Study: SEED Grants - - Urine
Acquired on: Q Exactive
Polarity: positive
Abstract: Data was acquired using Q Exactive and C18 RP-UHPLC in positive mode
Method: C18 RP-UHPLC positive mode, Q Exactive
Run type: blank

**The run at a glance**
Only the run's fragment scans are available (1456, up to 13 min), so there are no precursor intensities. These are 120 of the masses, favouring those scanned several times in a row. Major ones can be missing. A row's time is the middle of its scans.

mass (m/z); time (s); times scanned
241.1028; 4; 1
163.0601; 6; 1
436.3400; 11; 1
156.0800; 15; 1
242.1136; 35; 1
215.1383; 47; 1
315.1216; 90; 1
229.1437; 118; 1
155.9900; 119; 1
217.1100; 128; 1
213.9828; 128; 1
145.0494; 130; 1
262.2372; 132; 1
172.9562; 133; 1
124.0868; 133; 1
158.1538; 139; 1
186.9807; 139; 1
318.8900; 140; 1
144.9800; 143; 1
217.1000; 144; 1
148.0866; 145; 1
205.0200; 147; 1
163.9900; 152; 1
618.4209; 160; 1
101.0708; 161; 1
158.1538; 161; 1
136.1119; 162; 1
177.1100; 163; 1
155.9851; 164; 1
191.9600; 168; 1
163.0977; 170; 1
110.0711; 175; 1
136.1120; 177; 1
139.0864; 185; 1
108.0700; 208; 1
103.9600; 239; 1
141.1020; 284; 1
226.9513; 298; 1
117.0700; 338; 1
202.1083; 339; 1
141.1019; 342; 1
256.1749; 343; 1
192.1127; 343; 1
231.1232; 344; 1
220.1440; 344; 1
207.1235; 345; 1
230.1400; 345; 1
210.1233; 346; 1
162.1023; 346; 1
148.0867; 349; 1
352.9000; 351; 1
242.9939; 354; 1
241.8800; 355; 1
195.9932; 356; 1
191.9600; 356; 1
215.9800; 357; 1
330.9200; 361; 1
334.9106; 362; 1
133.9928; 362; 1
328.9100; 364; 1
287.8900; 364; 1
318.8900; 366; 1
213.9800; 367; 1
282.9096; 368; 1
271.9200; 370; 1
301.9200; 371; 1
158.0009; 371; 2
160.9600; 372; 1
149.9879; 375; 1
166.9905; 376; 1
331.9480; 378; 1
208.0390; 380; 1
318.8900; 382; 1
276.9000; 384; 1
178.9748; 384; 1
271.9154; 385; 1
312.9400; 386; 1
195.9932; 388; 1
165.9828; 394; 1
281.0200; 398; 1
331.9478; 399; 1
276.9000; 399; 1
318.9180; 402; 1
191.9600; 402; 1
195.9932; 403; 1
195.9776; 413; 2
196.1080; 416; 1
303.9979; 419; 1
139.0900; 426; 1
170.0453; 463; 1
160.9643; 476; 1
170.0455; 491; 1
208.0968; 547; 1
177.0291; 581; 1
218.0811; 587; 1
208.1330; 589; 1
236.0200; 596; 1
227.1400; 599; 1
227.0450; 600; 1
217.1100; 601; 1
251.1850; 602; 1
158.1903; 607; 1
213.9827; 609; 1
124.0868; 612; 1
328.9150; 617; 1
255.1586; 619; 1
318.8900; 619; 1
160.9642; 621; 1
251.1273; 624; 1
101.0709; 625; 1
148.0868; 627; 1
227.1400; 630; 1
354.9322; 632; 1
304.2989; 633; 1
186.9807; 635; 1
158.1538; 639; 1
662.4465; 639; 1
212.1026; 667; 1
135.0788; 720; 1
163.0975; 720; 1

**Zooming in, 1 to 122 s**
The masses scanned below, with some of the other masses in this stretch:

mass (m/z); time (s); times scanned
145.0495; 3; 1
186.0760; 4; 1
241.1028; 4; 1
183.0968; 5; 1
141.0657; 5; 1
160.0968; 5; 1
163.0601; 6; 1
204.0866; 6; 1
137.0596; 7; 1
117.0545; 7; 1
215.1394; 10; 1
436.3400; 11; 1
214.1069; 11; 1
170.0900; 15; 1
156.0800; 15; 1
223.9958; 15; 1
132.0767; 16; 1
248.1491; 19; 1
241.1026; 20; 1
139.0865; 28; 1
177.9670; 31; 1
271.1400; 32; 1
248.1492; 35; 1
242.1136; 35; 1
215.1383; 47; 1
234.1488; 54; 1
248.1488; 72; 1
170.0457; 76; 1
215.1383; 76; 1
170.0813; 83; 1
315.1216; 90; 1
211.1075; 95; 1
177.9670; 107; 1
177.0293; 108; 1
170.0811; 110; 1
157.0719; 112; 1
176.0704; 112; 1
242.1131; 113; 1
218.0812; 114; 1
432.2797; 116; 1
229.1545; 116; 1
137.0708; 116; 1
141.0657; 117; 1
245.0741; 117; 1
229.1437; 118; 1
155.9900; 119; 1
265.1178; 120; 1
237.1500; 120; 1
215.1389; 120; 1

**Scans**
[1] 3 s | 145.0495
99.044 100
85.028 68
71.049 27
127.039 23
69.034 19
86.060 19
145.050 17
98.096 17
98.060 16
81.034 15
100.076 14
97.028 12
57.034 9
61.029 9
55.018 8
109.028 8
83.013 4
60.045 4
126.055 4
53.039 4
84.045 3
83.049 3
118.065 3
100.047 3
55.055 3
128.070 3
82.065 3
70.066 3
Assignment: Ion formula C6H9O4+; adduct and structure open. (p = 1.00).
Fragment ions:
  55.018 = C3H3O+ loss of C3H6O3
  57.034 = C3H5O+ loss of C3H4O3
  61.029 = C2H5O2+ loss of C4H4O2
  69.034 = C4H5O+ loss of C2H4O3
  71.049 = C4H7O+ loss of C2H2O3
  81.034 = C5H5O+ loss of CH2O2 + H2O
  83.013 = C4H3O2+ loss of C2H6O2
  85.028 = C4H5O2+ loss of C2H4O2
  97.028 = C5H5O2+ loss of CH4O2
  99.044 = C5H7O2+ loss of CH2O2
  109.028 = C6H5O2+ loss of 2 H2O
  127.039 = C6H7O3+ loss of H2O
  145.050 = C6H9O4+ (precursor)

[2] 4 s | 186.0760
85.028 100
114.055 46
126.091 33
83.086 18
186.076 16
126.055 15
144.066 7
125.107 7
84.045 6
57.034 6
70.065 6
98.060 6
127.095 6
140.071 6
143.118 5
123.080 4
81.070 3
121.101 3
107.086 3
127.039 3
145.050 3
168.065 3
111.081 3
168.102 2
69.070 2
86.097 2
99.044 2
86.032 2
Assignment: Ion formula C8H12NO4+; adduct and structure open. (p = 0.99).
Fragment ions:
  57.034 = C3H5O+ loss of C5H7NO3
  70.065 = C4H8N+ loss of C4H4O4
  83.086 = C6H11+ loss of C2HNO4
  84.045 = C4H6NO+ loss of C4H6O3
  85.028 = C4H5O2+ loss of C4H7NO2
  98.060 = C5H8NO+ loss of C3H4O3
  114.055 = C5H8NO2+ loss of C3H4O2
  126.055 = C6H8NO2+ loss of C2H4O2
  140.071 = C7H10NO2+ loss of CH2O2
  144.066 = C6H10NO3+ loss of C2H2O
  186.076 = C8H12NO4+ (precursor)

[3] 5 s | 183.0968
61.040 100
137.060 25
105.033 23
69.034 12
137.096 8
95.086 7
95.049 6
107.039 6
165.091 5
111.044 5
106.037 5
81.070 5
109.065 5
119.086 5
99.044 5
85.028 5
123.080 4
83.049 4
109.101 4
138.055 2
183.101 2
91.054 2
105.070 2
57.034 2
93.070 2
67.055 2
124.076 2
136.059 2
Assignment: Small ions: 95.086 C7H11+, 81.070 C6H9+.

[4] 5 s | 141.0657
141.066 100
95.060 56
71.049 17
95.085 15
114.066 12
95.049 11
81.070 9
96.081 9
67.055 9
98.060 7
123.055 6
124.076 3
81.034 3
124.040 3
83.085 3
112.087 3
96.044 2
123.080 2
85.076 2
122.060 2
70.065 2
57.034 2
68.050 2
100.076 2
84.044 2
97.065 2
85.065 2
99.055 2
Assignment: Ion C6H9N2O2+, likely [M+H]+ of C6H8N2O2; structure open. (p = 0.95).
Fragment ions:
  67.055 = C5H7+ loss of CH2N2O2
  71.049 = C4H7O+ loss of C2H2N2O
  81.034 = C5H5O+ loss of CH4N2O
  85.076 = C4H9N2+ loss of C2O2
  95.060 = C5H7N2+ loss of CH2O2
  96.044 = C5H6NO+ loss of CH3NO
  98.060 = C5H8NO+ loss of HNCO
  123.055 = C6H7N2O+ loss of H2O
  124.040 = C6H6NO2+ loss of NH3
  141.066 = C6H9N2O2+ (precursor)

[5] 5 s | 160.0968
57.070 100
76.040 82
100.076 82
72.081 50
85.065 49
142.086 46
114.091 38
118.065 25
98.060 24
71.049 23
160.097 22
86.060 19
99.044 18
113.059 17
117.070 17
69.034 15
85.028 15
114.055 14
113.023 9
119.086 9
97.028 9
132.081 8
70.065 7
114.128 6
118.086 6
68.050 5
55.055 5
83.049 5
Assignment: Ion C7H14NO3+, likely [M+H]+ of C7H13NO3; structure open. (p = 0.93).
Structure candidates for C7H13NO3 [M+H]+, most likely first:
  Gly-C5:0, CCCCC(=O)NCC(=O)O, p=0.06
  Isovalerylglycine, CC(C)CC(=O)NCC(=O)O, p=0.04
  2-methylbutyrylglycine, CCC(C)C(=O)NCC(=O)O, p=0.03
  something else, p=0.87
Fragment ions:
  55.055 = C4H7+ loss of C3H7NO3
  57.070 = C4H9+ loss of C3H5NO3
  68.050 = C4H6N+ loss of C3H8O3
  69.034 = C4H5O+ loss of C3H9NO2
  70.065 = C4H8N+ loss of C3H6O3
  71.049 = C4H7O+ loss of C3H7NO2
  72.081 = C4H10N+ loss of C3H4O3
  76.040 = C2H6NO2+ loss of C5H8O
  83.049 = C5H7O+ loss of C2H7NO2
  85.028 = C4H5O2+ loss of C3H9NO
  85.065 = C5H9O+ loss of C2H5NO2
  86.060 = C4H8NO+ loss of C3H6O2
  97.028 = C5H5O2+
  98.060 = C5H8NO+ loss of C2H6O2
  99.044 = C5H7O2+ loss of C2H7NO
  100.076 = C5H10NO+ loss of C2H4O2
  113.059 = C6H9O2+ loss of CH5NO
  114.055 = C5H8NO2+ loss of C2H6O
  114.091 = C6H12NO+ loss of CH2O2
  118.086 = C5H12NO2+ loss of C2H2O
  142.086 = C7H12NO2+ loss of H2O
  160.097 = C7H14NO3+ (precursor)

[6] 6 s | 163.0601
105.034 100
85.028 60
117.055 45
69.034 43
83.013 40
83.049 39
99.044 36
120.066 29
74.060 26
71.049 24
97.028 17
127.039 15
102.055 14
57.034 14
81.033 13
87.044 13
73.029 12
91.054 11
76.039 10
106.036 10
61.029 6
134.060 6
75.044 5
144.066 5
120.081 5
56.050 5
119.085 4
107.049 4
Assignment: Ion formula C6H11O5+; adduct and structure open. (p = 0.99).
Fragment ions:
  57.034 = C3H5O+ loss of C3H6O4
  61.029 = C2H5O2+ loss of C4H6O3
  69.034 = C4H5O+ loss of C2H6O4
  71.049 = C4H7O+ loss of C2H4O4
  73.029 = C3H5O2+ loss of C3H6O3
  75.044 = C3H7O2+ loss of C3H4O3
  81.033 = C5H5O+
  83.013 = C4H3O2+
  83.049 = C5H7O+ loss of CH4O4
  85.028 = C4H5O2+ loss of C2H6O3
  87.044 = C4H7O2+ loss of C2H4O3
  97.028 = C5H5O2+
  99.044 = C5H7O2+ loss of CH2O2 + H2O
  117.055 = C5H9O3+ loss of CH2O2
  127.039 = C6H7O3+ loss of 2 H2O

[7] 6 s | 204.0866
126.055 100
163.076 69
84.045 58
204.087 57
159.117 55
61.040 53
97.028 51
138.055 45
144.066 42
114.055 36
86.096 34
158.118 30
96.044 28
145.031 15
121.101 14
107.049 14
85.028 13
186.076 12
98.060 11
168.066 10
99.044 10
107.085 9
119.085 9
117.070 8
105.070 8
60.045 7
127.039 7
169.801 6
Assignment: Ion formula C8H14NO5+; adduct and structure open. (p = 1.00).
Structure candidates, most likely first:
  N-Acetyl-D-Mannosamine, CC(=O)NC(C=O)C(O)C(O)C(O)CO as [M+H-H2O]+, p=0.10
  CC1=NC2C(O1)OC(CO)C(O)C2O as [M+H]+, p=0.06
  N-acetylglucosamine, CC(=O)NC1C(O)OC(CO)C(O)C1O as [M+H-H2O]+, p=0.06
  C=C(O)NC1C(O)OC(CO)C(O)C1O as [M+H-H2O]+, p=0.03
  something else, p=0.75
Fragment ions:
  60.045 = C2H6NO+ loss of C6H8O4
  84.045 = C4H6NO+ loss of C4H8O4
  85.028 = C4H5O2+ loss of C4H9NO3
  86.096 = C5H12N+ loss of C3H2O5
  96.044 = C5H6NO+ loss of C3H8O4
  97.028 = C5H5O2+ loss of C3H9NO3
  98.060 = C5H8NO+ loss of C3H6O4
  99.044 = C5H7O2+ loss of C3H7NO3
  107.049 = C7H7O+
  114.055 = C5H8NO2+ loss of C3H6O3
  126.055 = C6H8NO2+ loss of C2H6O3
  127.039 = C6H7O3+ loss of C2H7NO2
  138.055 = C7H8NO2+
  144.066 = C6H10NO3+ loss of C2H4O2
  168.066 = C8H10NO3+ loss of 2 H2O
  186.076 = C8H12NO4+ loss of H2O
  204.087 = C8H14NO5+ (precursor)

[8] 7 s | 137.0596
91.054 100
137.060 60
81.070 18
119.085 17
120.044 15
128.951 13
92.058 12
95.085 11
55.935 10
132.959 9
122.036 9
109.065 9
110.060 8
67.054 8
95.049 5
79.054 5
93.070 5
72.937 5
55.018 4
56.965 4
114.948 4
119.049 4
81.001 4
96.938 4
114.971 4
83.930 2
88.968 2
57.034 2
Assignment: Ion formula C8H9O2+; adduct and structure open. This scan alone may not settle the call. (p = 0.98).
Structure candidates for C8H8O2 [M+H]+, most likely first:
  Phenylacetic acid, O=C(O)Cc1ccccc1, p=0.08
  4-oxatricyclo[4.2.1.03,7]non-1(8)-en-5-one, O=C1OC2CC3=CC2C1C3, p=0.06
  7,7a-dihydro-4H-1-benzofuran-2-one, O=C1C=C2CC=CCC2O1, p=0.05
  something else, p=0.81
Fragment ions:
  55.018 = C3H3O+ loss of C5H6O
  67.054 = C5H7+ loss of C3H2O2
  79.054 = C6H7+ loss of C2H2O2
  81.070 = C6H9+ loss of C2O2
  91.054 = C7H7+ loss of CH2O2
  93.070 = C7H9+ loss of CO2
  95.049 = C6H7O+ loss of C2H2O
  109.065 = C7H9O+ loss of CO
  137.060 = C8H9O2+ (precursor)

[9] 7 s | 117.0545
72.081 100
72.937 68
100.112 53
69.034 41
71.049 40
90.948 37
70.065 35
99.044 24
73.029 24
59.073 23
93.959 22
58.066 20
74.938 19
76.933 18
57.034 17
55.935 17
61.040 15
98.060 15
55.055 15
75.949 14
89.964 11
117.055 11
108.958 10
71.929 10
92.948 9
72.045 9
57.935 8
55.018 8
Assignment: Losses from the precursor: H2O to 99.044, CH2O2 to 71.049, C2H4O2 to 57.034. Small ions: 99.044 C5H7O2+, 73.029 C3H5O2+, 72.045 C3H6NO+, 71.049 C4H7O+, 69.034 C4H5O+, 57.034 C3H5O+, 55.055 C4H7+, 55.018 C3H3O+.

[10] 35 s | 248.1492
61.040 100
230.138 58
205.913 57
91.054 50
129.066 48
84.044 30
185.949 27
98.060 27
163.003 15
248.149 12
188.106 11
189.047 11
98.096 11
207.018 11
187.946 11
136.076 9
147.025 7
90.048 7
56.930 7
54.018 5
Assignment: Best ion formula, uncertain: C11H22NO5+. The call may need more than this one scan. Much of the strong signal is not assigned to this ion.

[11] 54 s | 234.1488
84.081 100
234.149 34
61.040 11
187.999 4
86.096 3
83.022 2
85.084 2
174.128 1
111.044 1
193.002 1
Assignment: Ion formula C14H20NO2+; adduct and structure open. (p = 1.00).
Fragment ions:
  84.081 = C5H10N+ loss of C9H10O2
  234.149 = C14H20NO2+ (precursor)

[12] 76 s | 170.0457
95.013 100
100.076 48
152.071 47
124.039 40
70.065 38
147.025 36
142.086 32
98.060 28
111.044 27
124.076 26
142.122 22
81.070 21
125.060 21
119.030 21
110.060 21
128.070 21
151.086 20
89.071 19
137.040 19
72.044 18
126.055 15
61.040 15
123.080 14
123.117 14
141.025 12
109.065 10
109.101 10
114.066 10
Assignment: [M+H]+ of C7H7NO4; probably N-(2-furoyl)glycine, O=C(O)CNC(=O)c1ccco1 or a near isomer.

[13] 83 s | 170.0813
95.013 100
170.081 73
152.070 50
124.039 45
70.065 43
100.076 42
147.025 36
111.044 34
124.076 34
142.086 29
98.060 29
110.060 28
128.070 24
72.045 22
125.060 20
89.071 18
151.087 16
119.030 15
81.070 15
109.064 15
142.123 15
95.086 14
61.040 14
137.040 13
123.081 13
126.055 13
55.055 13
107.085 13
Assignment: Ion C8H12NO3+, likely [M+H]+ of C8H11NO3; structure open. (p = 0.80).
Fragment ions:
  55.055 = C4H7+ loss of C4H5NO3
  70.065 = C4H8N+ loss of C4H4O3
  72.045 = C3H6NO+ loss of C5H6O2
  81.070 = C6H9+ loss of C2H3NO3
  95.013 = C5H3O2+ loss of C3H9NO
  95.086 = C7H11+ loss of CHNO3
  98.060 = C5H8NO+ loss of C3H4O2
  100.076 = C5H10NO+ loss of C3H2O2
  109.064 = C7H9O+ loss of CH3NO2
  110.060 = C6H8NO+ loss of C2H4O2
  111.044 = C6H7O2+ loss of C2H5NO
  124.039 = C6H6NO2+ loss of C2H6O
  124.076 = C7H10NO+ loss of CH2O2
  125.060 = C7H9O2+ loss of CH3NO
  126.055 = C6H8NO2+ loss of C2H4O
  128.070 = C6H10NO2+ loss of C2H2O
  142.086 = C7H12NO2+ loss of CO
  152.070 = C8H10NO2+ loss of H2O
  170.081 = C8H12NO3+ (precursor)

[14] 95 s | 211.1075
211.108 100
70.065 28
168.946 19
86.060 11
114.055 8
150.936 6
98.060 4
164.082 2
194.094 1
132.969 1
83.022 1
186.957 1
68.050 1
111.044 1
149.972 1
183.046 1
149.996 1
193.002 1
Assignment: Ion C10H15N2O3+, likely [M+H]+ of C10H14N2O3; structure open. (p = 0.95).
Structure candidates for C10H14N2O3 [M+H]+, most likely first:
  Cyclic-Pro-hyp, O=C1C2CC(O)CN2C(=O)C2CCCN12, p=0.37
  something else, p=0.63
Fragment ions:
  70.065 = C4H8N+ loss of C6H7NO3
  86.060 = C4H8NO+ loss of C6H7NO2
  98.060 = C5H8NO+ loss of C5H7NO2
  114.055 = C5H8NO2+ loss of C5H7NO
  211.108 = C10H15N2O3+ (precursor)

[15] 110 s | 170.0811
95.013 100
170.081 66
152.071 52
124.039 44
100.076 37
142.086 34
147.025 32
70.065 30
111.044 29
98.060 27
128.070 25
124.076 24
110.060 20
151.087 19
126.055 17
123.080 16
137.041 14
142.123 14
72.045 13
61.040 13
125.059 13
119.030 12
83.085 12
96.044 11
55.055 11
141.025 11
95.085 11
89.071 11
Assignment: Ion formula C8H12NO3+; adduct and structure open. (p = 0.99).
Fragment ions:
  55.055 = C4H7+ loss of C4H5NO3
  70.065 = C4H8N+ loss of C4H4O3
  72.045 = C3H6NO+ loss of C5H6O2
  83.085 = C6H11+ loss of C2HNO3
  95.013 = C5H3O2+ loss of C3H9NO
  95.085 = C7H11+ loss of CHNO3
  96.044 = C5H6NO+ loss of C3H6O2
  98.060 = C5H8NO+ loss of C3H4O2
  100.076 = C5H10NO+ loss of C3H2O2
  110.060 = C6H8NO+ loss of C2H4O2
  111.044 = C6H7O2+ loss of C2H5NO
  124.039 = C6H6NO2+ loss of C2H6O
  124.076 = C7H10NO+ loss of CH2O2
  125.059 = C7H9O2+ loss of CH3NO
  126.055 = C6H8NO2+ loss of C2H4O
  128.070 = C6H10NO2+ loss of C2H2O
  142.086 = C7H12NO2+ loss of CO
  152.071 = C8H10NO2+ loss of H2O
  170.081 = C8H12NO3+ (precursor)

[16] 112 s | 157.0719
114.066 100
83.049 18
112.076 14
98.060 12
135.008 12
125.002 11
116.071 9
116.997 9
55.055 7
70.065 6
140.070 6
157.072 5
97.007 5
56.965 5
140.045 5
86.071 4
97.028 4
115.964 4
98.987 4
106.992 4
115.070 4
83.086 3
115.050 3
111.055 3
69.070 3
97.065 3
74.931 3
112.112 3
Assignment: Ion C5H9N4O2+, likely [M+H]+ of C5H8N4O2; structure open. (p = 0.97).
Fragment ions:
  70.065 = C4H8N+ loss of CHN3O2
  86.071 = C3H8N3+ loss of C2HNO2
  114.066 = C4H8N3O+ loss of HNCO
  140.045 = C5H6N3O2+ loss of NH3
  157.072 = C5H9N4O2+ (precursor)

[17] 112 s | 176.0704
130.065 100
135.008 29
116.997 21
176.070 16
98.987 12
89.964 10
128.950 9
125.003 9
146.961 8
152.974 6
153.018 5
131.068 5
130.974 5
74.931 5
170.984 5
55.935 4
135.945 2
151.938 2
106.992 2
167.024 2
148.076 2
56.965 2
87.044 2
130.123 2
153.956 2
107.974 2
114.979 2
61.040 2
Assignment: Ion C10H10NO2+, likely [M+H]+ of C10H9NO2; structure open. (p = 0.99).
Structure candidates for C10H9NO2 [M+H]+, most likely first:
  Indole-3-acetic acid, O=C(O)Cc1c[nH]c2ccccc12, p=0.28
  something else, p=0.72
Fragment ions:
  130.065 = C9H8N+ loss of CH2O2
  176.070 = C10H10NO2+ (precursor)

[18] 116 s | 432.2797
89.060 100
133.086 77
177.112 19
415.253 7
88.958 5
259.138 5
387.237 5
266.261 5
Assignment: Likely Nonaethylene glycol, OCCOCCOCCOCCOCCOCCOCCOCCOCCO (C18H38O10, [M+NH4]+). (p = 0.87).
Structure candidates for C18H38O10 [M+NH4]+, most likely first:
  Nonaethylene glycol, OCCOCCOCCOCCOCCOCCOCCOCCOCCO, p=0.87
  something else, p=0.13
Fragment ions:
  89.060 = C4H9O2+
  133.086 = C6H13O3+
  177.112 = C8H17O4+
  415.253 = C18H39O10+ loss of NH3

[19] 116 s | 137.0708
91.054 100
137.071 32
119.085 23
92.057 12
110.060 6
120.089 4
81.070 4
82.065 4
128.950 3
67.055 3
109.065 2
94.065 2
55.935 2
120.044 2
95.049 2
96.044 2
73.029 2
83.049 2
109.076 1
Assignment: Ion formula C7H9N2O+; adduct and structure open.

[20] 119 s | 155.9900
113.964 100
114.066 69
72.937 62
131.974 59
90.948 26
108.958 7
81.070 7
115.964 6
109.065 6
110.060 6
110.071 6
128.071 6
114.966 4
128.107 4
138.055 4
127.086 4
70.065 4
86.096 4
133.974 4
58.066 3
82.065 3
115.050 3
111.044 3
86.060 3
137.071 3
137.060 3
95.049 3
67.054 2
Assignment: Reads as inorganic or metal-containing ion. (p = 0.80)

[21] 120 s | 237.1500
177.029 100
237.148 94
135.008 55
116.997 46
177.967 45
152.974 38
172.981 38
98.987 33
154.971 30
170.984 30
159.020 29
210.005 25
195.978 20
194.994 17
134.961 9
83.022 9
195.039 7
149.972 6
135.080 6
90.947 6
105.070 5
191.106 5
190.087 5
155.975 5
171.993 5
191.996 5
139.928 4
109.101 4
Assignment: Small ions: 135.080 C9H11O+, 105.070 C8H9+.

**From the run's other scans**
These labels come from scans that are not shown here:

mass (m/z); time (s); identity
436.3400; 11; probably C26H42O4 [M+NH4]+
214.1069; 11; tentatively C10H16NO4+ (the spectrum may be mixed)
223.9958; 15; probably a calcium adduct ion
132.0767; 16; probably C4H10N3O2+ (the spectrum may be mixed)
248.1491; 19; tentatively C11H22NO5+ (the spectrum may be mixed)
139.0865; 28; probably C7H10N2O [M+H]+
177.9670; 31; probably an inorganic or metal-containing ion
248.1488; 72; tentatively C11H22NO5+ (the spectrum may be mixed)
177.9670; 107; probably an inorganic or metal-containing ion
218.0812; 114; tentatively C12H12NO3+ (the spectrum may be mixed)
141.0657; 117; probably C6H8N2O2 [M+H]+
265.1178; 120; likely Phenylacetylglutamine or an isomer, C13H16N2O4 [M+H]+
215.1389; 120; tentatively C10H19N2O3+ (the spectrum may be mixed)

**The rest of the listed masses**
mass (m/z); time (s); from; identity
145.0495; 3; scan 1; C6H9O4+
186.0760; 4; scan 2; C8H12NO4+
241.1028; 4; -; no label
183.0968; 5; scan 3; no label
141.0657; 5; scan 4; probably C6H8N2O2 [M+H]+
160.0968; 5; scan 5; probably C7H13NO3 [M+H]+
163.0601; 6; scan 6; C6H11O5+
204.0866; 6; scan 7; C8H14NO5+
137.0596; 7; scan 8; probably C8H9O2+
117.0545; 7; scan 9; no label
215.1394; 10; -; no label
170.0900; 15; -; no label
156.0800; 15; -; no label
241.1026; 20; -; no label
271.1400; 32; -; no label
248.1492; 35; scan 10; tentatively C11H22NO5+ (the spectrum may be mixed)
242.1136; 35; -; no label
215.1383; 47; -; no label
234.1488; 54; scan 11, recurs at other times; C14H20NO2+ (perhaps background, or a peak's tail)
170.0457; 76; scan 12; likely N-(2-furoyl)glycine or an isomer, C7H7NO4 [M+H]+
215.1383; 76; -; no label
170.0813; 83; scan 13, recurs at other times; probably C8H11NO3 [M+H]+ (perhaps background, or a peak's tail)
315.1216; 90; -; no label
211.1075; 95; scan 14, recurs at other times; probably C10H14N2O3 [M+H]+ (perhaps background, or a peak's tail)
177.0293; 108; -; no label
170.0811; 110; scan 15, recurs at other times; C8H12NO3+ (perhaps background, or a peak's tail)
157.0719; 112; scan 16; probably C5H8N4O2 [M+H]+
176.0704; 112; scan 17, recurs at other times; probably C10H9NO2 [M+H]+ (perhaps background, or a peak's tail)
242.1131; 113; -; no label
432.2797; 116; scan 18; likely Nonaethylene glycol, C18H38O10 [M+NH4]+, usually a lab contaminant
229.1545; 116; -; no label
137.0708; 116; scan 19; probably C7H9N2O+
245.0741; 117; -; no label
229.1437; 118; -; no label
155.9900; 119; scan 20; probably an inorganic or metal-containing ion
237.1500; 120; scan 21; no label